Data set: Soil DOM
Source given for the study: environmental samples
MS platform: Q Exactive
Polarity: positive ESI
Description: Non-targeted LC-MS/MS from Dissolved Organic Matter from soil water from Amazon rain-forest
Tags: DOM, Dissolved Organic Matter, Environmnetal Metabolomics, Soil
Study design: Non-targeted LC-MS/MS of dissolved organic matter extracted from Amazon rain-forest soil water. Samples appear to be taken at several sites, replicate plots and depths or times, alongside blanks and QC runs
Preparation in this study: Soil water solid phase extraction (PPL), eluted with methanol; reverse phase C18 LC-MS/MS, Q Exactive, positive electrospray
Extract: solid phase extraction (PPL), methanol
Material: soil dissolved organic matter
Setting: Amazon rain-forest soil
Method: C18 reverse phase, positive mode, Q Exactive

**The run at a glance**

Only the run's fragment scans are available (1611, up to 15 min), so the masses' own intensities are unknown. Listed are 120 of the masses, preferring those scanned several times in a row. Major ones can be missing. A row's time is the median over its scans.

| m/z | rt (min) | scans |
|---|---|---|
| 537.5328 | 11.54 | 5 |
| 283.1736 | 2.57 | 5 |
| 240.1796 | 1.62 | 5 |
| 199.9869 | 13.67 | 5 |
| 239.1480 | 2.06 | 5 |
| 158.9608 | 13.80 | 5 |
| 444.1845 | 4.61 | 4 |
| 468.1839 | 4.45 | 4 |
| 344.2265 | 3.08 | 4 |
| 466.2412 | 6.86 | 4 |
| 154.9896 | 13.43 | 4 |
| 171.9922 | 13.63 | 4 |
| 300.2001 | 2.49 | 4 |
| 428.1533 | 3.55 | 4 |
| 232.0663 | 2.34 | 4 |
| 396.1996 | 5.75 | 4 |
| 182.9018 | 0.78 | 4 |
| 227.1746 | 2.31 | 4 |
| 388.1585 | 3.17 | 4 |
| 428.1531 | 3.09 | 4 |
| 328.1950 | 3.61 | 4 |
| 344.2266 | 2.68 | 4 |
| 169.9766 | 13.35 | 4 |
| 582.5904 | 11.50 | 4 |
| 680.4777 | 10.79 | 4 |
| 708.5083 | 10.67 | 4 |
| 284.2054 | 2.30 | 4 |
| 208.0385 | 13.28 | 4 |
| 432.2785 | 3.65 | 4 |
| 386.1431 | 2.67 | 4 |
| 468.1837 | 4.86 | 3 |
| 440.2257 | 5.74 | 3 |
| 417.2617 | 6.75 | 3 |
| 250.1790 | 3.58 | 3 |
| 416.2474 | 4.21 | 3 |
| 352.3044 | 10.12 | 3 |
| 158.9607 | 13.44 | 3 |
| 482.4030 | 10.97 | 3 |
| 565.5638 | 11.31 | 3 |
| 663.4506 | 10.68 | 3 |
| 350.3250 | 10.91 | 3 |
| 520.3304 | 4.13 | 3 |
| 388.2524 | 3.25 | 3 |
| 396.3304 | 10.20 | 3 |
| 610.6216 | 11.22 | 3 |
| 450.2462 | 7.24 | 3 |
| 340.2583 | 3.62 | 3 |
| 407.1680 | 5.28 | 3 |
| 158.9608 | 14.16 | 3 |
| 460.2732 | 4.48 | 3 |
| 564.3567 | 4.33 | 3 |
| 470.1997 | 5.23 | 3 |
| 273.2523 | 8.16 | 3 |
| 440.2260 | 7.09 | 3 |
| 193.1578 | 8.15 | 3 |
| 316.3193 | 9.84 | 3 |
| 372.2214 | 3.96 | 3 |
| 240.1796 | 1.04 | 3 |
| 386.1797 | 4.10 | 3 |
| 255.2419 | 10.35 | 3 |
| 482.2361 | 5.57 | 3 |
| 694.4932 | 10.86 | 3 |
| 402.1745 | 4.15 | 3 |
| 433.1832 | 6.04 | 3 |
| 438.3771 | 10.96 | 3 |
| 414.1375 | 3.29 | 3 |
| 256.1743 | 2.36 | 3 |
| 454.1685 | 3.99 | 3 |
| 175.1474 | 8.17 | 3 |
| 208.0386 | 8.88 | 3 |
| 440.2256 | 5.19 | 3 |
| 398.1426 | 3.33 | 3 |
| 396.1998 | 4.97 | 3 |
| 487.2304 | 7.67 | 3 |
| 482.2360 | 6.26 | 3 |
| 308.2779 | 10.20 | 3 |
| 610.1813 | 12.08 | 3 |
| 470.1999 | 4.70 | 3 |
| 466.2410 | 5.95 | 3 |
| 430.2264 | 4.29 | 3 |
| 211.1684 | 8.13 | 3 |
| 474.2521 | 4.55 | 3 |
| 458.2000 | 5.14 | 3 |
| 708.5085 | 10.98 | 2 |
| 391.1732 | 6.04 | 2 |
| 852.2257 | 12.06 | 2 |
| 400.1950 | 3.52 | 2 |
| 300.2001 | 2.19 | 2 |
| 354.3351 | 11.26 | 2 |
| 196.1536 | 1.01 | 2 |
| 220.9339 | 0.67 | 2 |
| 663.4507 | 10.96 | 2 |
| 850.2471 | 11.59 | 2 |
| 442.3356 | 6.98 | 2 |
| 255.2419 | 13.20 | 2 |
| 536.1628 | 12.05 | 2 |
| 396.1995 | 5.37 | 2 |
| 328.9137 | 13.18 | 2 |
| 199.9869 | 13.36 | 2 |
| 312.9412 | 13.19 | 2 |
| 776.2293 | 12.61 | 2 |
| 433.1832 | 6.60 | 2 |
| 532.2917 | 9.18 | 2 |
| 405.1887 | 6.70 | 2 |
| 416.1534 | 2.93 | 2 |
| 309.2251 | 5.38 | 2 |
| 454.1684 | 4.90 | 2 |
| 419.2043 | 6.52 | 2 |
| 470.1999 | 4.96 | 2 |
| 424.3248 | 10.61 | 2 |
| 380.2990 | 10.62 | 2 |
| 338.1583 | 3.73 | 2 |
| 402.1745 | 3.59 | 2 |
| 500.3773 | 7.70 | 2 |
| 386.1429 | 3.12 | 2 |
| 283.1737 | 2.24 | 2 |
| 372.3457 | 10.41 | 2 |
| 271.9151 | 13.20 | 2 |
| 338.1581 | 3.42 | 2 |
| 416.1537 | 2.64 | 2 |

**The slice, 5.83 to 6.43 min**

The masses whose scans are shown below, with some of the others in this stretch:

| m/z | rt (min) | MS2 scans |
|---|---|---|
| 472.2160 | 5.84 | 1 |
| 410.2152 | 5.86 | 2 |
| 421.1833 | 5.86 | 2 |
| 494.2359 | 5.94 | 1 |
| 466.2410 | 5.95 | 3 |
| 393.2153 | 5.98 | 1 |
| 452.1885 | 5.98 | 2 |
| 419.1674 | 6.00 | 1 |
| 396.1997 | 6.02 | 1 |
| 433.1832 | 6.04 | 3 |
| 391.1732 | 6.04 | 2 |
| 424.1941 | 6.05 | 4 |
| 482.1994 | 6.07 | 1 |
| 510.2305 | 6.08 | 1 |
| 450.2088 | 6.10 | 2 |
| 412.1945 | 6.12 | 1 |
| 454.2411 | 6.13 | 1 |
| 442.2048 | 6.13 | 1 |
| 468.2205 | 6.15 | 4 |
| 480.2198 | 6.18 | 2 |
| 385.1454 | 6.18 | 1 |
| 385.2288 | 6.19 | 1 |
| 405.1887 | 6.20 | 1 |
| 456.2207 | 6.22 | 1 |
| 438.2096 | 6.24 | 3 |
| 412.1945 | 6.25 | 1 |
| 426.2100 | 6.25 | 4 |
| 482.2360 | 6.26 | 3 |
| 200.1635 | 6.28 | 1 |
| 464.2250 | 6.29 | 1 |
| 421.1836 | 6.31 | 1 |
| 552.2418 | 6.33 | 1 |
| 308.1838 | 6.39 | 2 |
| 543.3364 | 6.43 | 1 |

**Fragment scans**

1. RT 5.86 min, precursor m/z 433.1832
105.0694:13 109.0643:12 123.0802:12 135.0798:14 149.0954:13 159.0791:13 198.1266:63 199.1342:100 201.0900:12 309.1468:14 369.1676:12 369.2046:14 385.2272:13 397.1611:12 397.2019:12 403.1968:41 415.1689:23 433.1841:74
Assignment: Mass differences fit 2 H2O to 397.1611, CH2O2 + H2O to 369.1676. Ion formula probably C23H29O8+.

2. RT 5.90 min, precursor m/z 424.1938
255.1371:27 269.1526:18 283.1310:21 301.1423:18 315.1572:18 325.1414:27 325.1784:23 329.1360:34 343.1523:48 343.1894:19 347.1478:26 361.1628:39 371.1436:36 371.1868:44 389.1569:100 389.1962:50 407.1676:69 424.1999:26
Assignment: Assigned product ions: 407.1676 C21H27O8+, 389.1569 C21H25O7+, 343.1523 C20H23O5+. C21H30NO8+; most likely C21H26O8 as [M+NH4]+. No structure assigned.

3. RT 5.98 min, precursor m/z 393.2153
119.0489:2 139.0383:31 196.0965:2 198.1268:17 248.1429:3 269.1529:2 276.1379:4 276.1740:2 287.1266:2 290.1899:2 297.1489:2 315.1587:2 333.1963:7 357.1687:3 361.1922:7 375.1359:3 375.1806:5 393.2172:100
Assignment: C24H29N2O3+; most likely C24H28N2O3 as [M+H]+. No structure assigned.

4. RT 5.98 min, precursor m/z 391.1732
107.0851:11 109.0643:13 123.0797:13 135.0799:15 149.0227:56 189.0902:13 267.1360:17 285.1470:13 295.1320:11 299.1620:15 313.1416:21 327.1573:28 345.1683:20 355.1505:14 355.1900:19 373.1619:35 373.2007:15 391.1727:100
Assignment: The ion is C21H27O7+.

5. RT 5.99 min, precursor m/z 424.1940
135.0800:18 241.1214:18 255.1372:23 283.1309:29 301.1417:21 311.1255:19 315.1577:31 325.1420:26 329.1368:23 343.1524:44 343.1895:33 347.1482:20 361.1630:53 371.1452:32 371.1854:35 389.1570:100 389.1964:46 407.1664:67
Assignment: C21H30NO8+; most likely C21H26O8 as [M+NH4]+. No structure assigned.

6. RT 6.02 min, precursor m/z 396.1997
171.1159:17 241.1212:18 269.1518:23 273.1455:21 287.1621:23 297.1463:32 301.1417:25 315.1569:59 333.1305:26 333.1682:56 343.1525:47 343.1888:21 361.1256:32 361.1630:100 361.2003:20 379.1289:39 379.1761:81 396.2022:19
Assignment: C20H30NO7+; most likely C20H26O7 as [M+NH4]+. No structure assigned.

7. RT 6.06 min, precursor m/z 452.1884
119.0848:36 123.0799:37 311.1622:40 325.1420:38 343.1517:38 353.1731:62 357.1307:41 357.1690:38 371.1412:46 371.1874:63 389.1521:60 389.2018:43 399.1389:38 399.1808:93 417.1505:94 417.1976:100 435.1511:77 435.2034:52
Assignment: Mass differences fit H2O + NH3 to 417.1505. Ion formula probably C22H30NO9+. A better scan would help confirm this.

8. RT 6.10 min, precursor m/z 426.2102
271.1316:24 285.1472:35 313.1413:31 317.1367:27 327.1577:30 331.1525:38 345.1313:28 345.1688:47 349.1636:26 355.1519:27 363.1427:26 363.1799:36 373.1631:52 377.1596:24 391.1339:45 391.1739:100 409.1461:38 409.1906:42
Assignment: C21H32NO8+; most likely C21H28O8 as [M+NH4]+. No structure assigned. Likely class: Prenol lipids.

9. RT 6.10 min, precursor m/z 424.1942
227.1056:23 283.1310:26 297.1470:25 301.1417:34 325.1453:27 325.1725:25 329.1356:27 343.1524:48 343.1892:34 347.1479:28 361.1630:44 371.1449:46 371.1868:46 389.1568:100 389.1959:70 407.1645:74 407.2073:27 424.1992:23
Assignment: C21H30NO8+; most likely C21H26O8 as [M+NH4]+. No structure assigned.

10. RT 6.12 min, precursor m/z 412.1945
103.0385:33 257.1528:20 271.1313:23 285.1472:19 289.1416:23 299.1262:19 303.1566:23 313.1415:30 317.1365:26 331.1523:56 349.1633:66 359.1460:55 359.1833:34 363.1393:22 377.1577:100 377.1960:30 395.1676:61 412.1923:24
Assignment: C20H30NO8+; most likely C20H26O8 as [M+NH4]+. No structure assigned.

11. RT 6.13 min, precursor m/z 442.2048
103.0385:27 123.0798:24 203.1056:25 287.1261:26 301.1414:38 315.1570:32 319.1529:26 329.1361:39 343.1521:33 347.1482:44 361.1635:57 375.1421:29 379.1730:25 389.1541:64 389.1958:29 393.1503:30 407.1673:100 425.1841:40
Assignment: Assigned ions: 407.1673 C21H27O8+, 361.1635 C20H25O6+, 347.1482 C19H23O6+, 343.1521 C20H23O5+, 329.1361 C19H21O5+, 301.1414 C18H21O4+. C21H32NO9+; most likely C21H28O9 as [M+NH4]+. No structure assigned.

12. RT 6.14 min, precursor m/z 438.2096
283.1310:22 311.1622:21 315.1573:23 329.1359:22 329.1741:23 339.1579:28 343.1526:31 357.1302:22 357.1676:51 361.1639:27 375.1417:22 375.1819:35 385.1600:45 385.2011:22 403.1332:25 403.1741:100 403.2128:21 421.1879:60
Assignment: Fragments: 403.1741 C22H27O7+, 357.1676 C21H25O5+, 343.1526 C20H23O5+, 339.1579 C21H23O4+. C22H32NO8+; most likely C22H28O8 as [M+NH4]+. No structure assigned.

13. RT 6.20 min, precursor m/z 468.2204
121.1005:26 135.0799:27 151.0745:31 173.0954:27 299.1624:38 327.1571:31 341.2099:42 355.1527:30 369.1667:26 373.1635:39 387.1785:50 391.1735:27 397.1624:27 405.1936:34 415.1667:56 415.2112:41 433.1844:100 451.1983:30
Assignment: Fragment formulas: 433.1844 C23H29O8+, 387.1785 C22H27O6+, 341.2099 C22H29O3+. C23H34NO9+; most likely C23H30O9 as [M+NH4]+. No structure assigned.

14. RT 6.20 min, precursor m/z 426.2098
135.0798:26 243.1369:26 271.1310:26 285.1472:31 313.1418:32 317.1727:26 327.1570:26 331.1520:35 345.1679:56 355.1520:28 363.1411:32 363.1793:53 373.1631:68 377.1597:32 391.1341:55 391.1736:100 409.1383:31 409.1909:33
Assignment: Fragments: 391.1736 C21H27O7+, 373.1631 C21H25O6+. C21H32NO8+; most likely C21H28O8 as [M+NH4]+. No structure assigned.

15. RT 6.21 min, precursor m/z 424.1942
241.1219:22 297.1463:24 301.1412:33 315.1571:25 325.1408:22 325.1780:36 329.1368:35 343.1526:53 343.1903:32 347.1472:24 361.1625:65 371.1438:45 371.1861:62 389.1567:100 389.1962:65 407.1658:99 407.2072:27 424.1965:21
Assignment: C21H30NO8+; most likely C21H26O8 as [M+NH4]+. No structure assigned.

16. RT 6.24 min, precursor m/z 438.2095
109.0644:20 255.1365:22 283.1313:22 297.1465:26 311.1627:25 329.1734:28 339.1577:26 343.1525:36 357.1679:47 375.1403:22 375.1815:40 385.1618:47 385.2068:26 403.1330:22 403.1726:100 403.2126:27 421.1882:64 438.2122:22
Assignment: The ion is C22H32NO8+.

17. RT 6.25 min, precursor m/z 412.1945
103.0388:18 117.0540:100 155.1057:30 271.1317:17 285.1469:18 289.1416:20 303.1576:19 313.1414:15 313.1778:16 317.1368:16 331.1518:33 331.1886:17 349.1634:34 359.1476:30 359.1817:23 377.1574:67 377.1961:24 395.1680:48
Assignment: C20H30NO8+; most likely C20H26O8 as [M+NH4]+. No structure assigned.

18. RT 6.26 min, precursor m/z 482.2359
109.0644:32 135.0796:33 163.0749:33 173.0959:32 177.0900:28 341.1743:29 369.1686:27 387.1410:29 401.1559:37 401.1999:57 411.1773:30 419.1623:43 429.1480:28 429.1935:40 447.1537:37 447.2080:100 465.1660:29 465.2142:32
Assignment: C24H36NO9+; most likely C24H32O9 as [M+NH4]+. No structure assigned.

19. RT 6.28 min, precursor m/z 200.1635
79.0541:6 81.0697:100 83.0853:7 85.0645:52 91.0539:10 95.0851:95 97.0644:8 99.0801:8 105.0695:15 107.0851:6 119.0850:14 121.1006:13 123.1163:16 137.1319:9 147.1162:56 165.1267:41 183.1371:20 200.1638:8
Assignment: The ion is C11H22NO2+.

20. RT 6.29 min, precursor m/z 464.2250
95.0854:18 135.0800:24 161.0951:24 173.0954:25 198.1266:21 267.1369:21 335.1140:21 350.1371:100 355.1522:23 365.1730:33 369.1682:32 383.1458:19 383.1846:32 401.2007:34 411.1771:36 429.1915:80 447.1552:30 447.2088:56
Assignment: Fragment formulas: 411.1771 C24H27O6+, 350.1371 C21H20NO4+. Ion formula probably C24H34NO8+.

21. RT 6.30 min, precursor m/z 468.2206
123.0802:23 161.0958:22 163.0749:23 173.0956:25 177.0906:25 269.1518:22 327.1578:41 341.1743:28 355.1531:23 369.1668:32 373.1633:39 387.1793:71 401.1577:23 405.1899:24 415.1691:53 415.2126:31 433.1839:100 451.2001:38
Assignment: C23H34NO9+; most likely C23H30O9 as [M+NH4]+. No structure assigned.

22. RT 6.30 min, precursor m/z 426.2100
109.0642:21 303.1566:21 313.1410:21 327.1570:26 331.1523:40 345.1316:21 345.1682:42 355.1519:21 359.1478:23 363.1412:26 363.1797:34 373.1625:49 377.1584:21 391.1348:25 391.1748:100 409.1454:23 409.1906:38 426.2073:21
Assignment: Fragment formulas: 391.1748 C21H27O7+, 373.1625 C21H25O6+. C21H32NO8+; most likely C21H28O8 as [M+NH4]+. No structure assigned.

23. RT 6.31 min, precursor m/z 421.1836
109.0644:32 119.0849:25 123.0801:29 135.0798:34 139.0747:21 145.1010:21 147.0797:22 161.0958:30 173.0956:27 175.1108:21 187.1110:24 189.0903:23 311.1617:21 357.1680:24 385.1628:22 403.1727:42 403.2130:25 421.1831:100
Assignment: Assigned product ions: 403.1727 C22H27O7+, 135.0798 C9H11O+, 109.0644 C7H9O+. The ion is C22H29O8+.

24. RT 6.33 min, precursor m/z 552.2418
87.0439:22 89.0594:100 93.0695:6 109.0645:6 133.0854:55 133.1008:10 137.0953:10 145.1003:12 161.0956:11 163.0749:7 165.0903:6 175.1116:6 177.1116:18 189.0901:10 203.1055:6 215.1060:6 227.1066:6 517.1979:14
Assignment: Assigned ions: 177.1116 C8H17O4+, 133.0854 C6H13O3+, 89.0594 C4H9O2+, 87.0439 C4H7O2+. Ion formula probably C27H38NO11+.

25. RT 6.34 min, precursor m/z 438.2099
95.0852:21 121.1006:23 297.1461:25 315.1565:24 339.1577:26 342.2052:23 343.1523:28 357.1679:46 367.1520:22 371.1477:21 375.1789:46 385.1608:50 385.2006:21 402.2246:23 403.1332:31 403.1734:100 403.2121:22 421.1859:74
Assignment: The ion is C22H32NO8+.

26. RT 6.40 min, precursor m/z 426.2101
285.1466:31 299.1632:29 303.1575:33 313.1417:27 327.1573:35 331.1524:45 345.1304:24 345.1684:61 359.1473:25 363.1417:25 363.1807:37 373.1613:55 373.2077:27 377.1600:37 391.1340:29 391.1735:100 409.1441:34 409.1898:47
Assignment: Peaks explained: 391.1735 C21H27O7+, 345.1684 C20H25O5+. The ion is C21H32NO8+.

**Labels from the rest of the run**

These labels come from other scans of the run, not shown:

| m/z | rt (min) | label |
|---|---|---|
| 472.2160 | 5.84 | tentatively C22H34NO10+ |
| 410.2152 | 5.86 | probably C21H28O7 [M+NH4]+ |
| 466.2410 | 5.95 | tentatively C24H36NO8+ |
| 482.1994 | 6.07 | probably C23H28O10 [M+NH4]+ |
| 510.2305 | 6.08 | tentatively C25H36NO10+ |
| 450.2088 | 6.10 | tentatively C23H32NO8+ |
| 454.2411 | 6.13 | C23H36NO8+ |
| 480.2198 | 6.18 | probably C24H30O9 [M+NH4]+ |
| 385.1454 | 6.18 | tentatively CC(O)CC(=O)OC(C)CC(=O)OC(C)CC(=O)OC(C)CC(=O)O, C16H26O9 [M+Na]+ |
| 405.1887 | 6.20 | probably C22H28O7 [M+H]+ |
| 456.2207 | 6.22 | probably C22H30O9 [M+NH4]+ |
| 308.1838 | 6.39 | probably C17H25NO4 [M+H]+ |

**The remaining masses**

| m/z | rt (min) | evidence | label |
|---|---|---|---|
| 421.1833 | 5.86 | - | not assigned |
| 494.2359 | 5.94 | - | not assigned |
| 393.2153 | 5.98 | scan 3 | probably C24H28N2O3 [M+H]+ |
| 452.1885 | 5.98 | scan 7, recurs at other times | tentatively C22H30NO9+ (perhaps background, or a peak's tail) |
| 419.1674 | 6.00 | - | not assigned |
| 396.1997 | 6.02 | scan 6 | probably C20H26O7 [M+NH4]+ |
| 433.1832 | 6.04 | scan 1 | tentatively C23H29O8+ |
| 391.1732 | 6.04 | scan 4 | C21H27O7+ |
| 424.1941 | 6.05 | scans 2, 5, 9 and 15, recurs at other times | probably C21H26O8 [M+NH4]+ (perhaps background, or a peak's tail) |
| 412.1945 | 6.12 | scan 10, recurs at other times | probably C20H26O8 [M+NH4]+ (perhaps background, or a peak's tail) |
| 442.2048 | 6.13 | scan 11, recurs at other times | probably C21H28O9 [M+NH4]+ (perhaps background, or a peak's tail) |
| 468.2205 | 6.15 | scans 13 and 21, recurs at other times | probably C23H30O9 [M+NH4]+ (perhaps background, or a peak's tail) |
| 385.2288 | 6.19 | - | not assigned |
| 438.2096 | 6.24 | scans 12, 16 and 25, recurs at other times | probably C22H28O8 [M+NH4]+ (perhaps background, or a peak's tail) |
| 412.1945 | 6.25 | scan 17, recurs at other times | probably C20H26O8 [M+NH4]+ (perhaps background, or a peak's tail) |
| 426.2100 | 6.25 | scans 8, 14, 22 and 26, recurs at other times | probably C21H28O8 [M+NH4]+ (perhaps background, or a peak's tail) |
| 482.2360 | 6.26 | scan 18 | probably C24H32O9 [M+NH4]+ |
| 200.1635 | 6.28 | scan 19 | C11H22NO2+ |
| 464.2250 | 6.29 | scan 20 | tentatively C24H34NO8+ |
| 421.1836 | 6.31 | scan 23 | C22H29O8+ |
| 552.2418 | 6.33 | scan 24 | tentatively C27H38NO11+ |
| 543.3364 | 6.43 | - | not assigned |